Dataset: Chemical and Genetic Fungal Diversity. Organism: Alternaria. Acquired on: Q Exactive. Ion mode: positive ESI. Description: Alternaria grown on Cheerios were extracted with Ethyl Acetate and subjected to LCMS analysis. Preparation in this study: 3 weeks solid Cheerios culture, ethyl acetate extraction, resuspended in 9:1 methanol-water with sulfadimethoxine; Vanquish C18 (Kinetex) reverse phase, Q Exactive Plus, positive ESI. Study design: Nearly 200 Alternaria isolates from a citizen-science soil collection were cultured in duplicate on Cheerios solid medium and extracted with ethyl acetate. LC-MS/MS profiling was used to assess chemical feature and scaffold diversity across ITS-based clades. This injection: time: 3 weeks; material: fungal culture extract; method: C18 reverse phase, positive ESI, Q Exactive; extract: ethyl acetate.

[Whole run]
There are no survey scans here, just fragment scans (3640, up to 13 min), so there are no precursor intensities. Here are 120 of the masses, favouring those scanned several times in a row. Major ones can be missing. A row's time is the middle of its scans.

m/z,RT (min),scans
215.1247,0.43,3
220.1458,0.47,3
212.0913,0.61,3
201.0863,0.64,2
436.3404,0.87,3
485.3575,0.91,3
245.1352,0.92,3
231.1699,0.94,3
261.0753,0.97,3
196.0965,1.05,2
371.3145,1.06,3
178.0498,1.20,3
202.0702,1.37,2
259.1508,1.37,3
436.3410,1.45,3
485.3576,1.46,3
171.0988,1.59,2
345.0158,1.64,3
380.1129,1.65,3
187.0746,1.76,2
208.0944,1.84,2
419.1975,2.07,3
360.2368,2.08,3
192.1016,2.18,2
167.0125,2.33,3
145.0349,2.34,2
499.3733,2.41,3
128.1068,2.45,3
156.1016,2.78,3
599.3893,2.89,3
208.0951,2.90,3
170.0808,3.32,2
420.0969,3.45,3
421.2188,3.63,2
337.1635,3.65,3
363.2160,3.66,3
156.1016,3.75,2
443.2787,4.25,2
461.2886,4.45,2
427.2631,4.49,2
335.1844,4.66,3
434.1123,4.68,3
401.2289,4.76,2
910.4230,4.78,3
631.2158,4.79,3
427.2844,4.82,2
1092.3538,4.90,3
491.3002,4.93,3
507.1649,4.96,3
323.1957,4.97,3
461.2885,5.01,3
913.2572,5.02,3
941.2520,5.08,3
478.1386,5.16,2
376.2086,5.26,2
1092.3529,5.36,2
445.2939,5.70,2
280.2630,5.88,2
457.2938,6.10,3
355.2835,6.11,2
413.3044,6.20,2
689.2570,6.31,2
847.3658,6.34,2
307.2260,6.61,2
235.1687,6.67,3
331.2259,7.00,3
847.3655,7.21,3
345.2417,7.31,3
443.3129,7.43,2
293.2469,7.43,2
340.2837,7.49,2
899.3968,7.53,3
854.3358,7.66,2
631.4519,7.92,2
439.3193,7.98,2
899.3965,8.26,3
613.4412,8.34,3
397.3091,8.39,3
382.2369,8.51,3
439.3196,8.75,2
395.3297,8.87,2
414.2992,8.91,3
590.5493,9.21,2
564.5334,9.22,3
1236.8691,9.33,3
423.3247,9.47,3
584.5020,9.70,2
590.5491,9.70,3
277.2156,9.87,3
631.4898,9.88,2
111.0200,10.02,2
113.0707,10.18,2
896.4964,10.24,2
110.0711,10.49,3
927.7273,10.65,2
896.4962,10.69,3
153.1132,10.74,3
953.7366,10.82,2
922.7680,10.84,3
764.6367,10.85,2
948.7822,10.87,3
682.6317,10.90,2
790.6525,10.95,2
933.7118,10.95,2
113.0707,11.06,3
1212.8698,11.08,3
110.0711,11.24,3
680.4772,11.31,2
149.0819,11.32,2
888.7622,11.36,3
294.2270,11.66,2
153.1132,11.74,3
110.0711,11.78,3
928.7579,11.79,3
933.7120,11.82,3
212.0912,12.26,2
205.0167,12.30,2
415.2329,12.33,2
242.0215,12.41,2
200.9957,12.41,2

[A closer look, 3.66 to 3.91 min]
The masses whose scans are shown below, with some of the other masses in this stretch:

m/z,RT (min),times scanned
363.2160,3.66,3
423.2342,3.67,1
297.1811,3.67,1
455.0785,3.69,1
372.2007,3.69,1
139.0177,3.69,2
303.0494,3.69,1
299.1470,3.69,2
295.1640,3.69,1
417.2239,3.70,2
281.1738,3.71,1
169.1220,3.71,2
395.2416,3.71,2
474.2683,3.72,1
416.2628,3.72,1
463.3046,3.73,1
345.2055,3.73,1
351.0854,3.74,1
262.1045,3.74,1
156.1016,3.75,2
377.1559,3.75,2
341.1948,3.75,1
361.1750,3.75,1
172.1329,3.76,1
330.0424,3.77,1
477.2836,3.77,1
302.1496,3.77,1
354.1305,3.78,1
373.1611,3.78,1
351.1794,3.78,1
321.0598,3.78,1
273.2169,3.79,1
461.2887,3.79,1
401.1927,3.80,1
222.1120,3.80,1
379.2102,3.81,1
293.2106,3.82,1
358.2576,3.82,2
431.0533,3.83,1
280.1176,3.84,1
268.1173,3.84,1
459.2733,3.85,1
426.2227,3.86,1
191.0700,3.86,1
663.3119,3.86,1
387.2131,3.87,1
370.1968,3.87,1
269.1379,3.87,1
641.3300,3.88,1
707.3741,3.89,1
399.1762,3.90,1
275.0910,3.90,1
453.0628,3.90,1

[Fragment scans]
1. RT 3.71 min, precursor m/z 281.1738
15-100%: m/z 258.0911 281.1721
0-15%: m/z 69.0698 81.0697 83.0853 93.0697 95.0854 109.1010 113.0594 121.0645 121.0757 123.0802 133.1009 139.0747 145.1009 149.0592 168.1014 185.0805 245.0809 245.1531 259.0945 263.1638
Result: Likely formula C16H24O4 ([M+H]+, ion C16H25O4+). Some main peaks are unassigned, so the spectrum may be mixed.

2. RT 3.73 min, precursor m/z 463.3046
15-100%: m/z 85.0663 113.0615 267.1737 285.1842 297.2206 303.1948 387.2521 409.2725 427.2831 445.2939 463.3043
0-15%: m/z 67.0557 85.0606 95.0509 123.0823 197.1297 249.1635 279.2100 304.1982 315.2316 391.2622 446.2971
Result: Likely formula C27H42O6 ([M+H]+, ion C27H43O6+). Confidence 0.76.

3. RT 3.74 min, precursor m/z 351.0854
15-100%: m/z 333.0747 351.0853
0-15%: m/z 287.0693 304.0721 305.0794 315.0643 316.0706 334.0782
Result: Likely formula C20H14O6 ([M+H]+, ion C20H15O6+). Confidence 0.88.
Ranked candidates for C20H14O6 [M+H]+: 4,7,8,9,10-pentahydroxy-8,9-dihydro-7H-perylen-3-one, O=C1C=Cc2c3ccc(O)c4c3c(c3ccc(O)c1c23)C(O)C(O)C4O (0.23) | Stemphyltoxin II, O=C1CCC2(O)c3c(ccc(O)c31)-c1ccc(O)c3c1C2C1OC1C3=O (0.20) | Alteichin, O=C1CC(O)C2c3c(ccc(O)c31)-c1ccc(O)c3c1C2(O)C=CC3=O (0.16) | not listed (0.41)

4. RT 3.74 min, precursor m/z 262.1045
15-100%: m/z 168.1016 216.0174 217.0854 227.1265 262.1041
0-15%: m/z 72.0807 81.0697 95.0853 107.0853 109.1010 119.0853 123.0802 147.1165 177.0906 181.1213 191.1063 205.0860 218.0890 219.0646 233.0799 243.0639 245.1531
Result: Likely formula C12H17NO4 ([M+Na]+, ion C12H17NNaO4+). A better scan would help confirm this. Confidence 0.72.
Ranked candidates for C12H17NO4 [M+Na]+: Dihydroisoflavipucine, Cc1cc2c(c(=O)[nH]1)OC(C(O)CC(C)C)O2 (0.14) | not listed (0.86)

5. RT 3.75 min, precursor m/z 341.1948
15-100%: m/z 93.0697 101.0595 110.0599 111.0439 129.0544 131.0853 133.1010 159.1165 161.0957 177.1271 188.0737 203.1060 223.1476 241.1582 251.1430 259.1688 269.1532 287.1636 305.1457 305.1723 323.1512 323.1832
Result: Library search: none. No formula scored well. Mass differences fit H2O to 323.1832, 3 H2O to 287.1636. Fragments with one fitting formula: 159.1165 C12H15+, 131.0853 C10H11+, 129.0544 C6H9O3+, 110.0599 C6H8NO+, 93.0697 C7H9+.

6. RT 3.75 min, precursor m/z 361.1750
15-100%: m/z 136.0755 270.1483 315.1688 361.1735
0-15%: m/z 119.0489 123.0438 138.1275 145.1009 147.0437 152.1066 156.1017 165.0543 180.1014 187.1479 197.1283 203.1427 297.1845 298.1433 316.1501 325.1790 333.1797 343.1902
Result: Ion formula probably C19H25N2O5+. Confidence 0.77.

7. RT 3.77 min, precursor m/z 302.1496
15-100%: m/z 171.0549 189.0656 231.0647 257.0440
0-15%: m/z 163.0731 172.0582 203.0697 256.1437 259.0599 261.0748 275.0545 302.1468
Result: Likely formula C16H19N3O3 ([M+H]+, ion C16H20N3O3+). Confidence 0.96.

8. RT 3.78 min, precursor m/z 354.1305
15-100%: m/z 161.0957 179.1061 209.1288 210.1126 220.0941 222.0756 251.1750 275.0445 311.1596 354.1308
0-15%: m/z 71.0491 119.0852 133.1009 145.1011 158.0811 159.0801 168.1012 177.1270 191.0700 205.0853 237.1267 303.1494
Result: Ion formula probably C18H21NNaO5+. Confidence 0.57.

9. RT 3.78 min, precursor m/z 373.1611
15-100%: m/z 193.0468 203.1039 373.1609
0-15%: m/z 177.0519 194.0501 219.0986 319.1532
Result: Likely formula C19H26O6 ([M+Na]+, ion C19H26NaO6+). Confidence 0.96.

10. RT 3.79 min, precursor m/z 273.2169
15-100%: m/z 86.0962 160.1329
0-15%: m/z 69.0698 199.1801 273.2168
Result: Likely formula C14H28N2O3 ([M+H]+, ion C14H29N2O3+). Confidence 0.99.

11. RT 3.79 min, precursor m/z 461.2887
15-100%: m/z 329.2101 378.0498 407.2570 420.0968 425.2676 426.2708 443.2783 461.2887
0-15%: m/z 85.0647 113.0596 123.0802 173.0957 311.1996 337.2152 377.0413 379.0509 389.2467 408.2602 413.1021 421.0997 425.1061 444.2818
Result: Likely formula C27H40O6 ([M+H]+, ion C27H41O6+). Confidence 0.80.

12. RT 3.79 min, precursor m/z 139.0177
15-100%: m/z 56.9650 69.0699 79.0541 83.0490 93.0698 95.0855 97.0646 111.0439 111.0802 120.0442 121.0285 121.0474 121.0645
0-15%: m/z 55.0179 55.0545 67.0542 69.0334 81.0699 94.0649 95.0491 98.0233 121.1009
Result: Likely calcium adduct ion: CaC4H7N2O+. A better scan would help confirm this. Confidence 0.77.

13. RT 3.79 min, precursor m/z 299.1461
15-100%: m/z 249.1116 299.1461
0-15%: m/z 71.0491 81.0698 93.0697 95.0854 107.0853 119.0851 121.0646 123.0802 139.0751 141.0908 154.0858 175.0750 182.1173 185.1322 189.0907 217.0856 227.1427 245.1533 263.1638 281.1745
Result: Ion formula C13H24NaO6+; adduct and structure open. Another ion of the same compound would help confirm this. Confidence 0.91.

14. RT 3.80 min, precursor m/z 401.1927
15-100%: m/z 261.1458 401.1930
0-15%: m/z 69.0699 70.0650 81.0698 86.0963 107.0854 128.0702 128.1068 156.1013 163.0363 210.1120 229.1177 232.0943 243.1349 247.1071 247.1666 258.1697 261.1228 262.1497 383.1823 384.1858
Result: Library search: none. No formula scored well. Mass differences fit H2O to 383.1823. Fragments with one fitting formula: 156.1013 C8H14NO2+, 128.1068 C7H14NO+, 86.0963 C5H12N+, 81.0698 C6H9+, 70.0650 C4H8N+. Commonly read as 86.0963 (leucine or isoleucine immonium), though other structures fit.

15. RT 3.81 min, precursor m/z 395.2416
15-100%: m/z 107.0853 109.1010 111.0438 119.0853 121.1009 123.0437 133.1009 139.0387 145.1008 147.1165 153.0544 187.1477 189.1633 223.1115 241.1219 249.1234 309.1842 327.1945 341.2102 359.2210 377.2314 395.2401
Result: Ion formula C22H35O6+; adduct and structure open. Confidence 0.99.

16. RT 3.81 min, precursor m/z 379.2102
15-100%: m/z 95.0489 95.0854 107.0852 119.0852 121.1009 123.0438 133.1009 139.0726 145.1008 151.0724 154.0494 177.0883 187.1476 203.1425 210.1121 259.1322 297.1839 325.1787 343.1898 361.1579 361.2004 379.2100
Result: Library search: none. No formula scored well. Mass differences fit H2O to 361.2004, 2 H2O to 343.1898, 3 H2O to 325.1787. Fragments with one fitting formula: 154.0494 C7H8NO3+, 145.1008 C11H13+, 123.0438 C7H7O2+, 119.0852 C9H11+, 107.0852 C8H11+.

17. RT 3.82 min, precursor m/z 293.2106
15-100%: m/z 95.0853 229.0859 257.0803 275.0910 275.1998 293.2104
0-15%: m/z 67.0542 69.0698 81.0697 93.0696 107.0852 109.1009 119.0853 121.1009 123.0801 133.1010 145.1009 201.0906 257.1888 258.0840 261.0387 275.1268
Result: Ion formula C18H29O3+; adduct and structure open. Some main peaks are unassigned, so the spectrum may be mixed.

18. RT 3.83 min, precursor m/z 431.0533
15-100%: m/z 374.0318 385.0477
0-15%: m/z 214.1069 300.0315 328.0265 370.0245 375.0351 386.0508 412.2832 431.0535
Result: Likely formula C19H14N2O8S ([M+H]+, ion C19H15N2O8S+). Confidence 0.77.

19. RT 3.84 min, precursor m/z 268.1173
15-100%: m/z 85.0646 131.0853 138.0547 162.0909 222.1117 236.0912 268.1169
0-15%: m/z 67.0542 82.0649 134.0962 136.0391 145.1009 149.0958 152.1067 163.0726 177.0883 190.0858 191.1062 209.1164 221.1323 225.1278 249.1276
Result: Ion formula probably C13H18NO5+. Confidence 0.81.

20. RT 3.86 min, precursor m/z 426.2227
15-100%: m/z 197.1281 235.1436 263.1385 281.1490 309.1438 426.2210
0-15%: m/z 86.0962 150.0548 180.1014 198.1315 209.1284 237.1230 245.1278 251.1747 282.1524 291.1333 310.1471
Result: Ion formula probably C20H32N3O7+. Confidence 0.77.

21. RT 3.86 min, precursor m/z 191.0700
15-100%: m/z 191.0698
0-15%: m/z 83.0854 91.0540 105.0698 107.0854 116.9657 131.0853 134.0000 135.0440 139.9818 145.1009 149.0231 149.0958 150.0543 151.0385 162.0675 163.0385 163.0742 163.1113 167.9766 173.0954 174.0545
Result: Ion formula C11H11O3+; adduct and structure open. Possibly formed in the source.

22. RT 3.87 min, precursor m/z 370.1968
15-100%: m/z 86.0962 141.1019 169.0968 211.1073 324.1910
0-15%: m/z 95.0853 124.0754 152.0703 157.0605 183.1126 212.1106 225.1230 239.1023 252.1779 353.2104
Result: Likely formula C17H27N3O6 ([M+H]+, ion C17H28N3O6+). Confidence 0.80. Likely class: Carboxylic acids and derivatives.

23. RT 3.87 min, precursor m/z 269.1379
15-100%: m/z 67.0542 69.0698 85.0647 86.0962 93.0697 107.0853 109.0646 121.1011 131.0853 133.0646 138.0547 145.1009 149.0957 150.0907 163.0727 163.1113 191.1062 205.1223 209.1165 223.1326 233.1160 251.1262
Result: Formula only (level 4): ion C14H21O5+; adduct uncertain.

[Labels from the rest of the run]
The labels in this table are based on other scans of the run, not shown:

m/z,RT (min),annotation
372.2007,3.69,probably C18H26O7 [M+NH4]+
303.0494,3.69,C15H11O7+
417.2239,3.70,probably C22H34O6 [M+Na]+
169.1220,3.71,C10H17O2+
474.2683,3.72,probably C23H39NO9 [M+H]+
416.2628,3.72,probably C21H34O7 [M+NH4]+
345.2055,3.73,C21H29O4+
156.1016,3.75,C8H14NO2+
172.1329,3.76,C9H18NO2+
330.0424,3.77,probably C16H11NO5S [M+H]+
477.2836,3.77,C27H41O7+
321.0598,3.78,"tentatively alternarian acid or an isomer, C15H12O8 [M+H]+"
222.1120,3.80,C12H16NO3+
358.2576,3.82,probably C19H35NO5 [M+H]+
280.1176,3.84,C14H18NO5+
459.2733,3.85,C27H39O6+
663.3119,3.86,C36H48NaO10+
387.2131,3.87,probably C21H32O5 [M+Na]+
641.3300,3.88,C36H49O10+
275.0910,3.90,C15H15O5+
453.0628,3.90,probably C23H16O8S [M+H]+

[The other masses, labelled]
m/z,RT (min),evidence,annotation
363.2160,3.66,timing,probably [M+H-2H2O]+ of the molecule that gives 416.2628 (C21H34O7)
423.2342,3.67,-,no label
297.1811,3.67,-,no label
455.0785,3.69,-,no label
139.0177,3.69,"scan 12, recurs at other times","probably a calcium adduct ion (perhaps background, or a peak's tail)"
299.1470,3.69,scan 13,probably C13H24NaO6+
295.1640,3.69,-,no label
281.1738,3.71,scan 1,probably C16H24O4 [M+H]+ (the spectrum may be mixed)
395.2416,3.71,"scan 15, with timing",probably [M+H]+ of the molecule that gives 417.2239 (C22H34O6)
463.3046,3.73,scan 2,probably C27H42O6 [M+H]+
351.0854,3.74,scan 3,probably C20H14O6 [M+H]+
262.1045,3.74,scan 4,probably C12H17NO4 [M+Na]+
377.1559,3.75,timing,probably [M+Na]+ of the molecule that gives 372.2007 (C18H26O7)
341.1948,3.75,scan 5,no label
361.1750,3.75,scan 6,tentatively C19H25N2O5+
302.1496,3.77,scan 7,probably C16H19N3O3 [M+H]+
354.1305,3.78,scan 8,tentatively C18H21NNaO5+
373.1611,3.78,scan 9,probably C19H26O6 [M+Na]+
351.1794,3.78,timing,probably [M+H]+ of the molecule that gives 373.1611 (C19H26O6)
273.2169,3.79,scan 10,probably C14H28N2O3 [M+H]+
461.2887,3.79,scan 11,probably C27H40O6 [M+H]+
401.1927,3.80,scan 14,no label
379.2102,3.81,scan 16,no label
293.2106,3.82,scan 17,probably C18H29O3+ (the spectrum may be mixed)
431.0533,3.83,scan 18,probably C19H14N2O8S [M+H]+
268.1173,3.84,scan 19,tentatively C13H18NO5+
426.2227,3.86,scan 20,tentatively C20H32N3O7+
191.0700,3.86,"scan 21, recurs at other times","probably C11H11O3+ (perhaps background, or a peak's tail)"
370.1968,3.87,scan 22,probably C17H27N3O6 [M+H]+
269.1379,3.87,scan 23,C14H21O5+
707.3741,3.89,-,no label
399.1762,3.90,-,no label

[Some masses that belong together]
- At 3.69 min, 2 masses probably come from one molecule, C18H26O7: 372.2007 [M+NH4]+ and 377.1559 [M+Na]+.
- At 3.70 min, 2 masses probably come from one molecule, C22H34O6: 417.2239 [M+Na]+ and 395.2416 [M+H]+.
- At 3.72 min, 2 masses probably come from one molecule, C21H34O7: 416.2628 [M+NH4]+ and 363.2160 [M+H-2H2O]+.
- At 3.78 min, 2 masses probably come from one molecule, C19H26O6: 373.1611 [M+Na]+ and 351.1794 [M+H]+.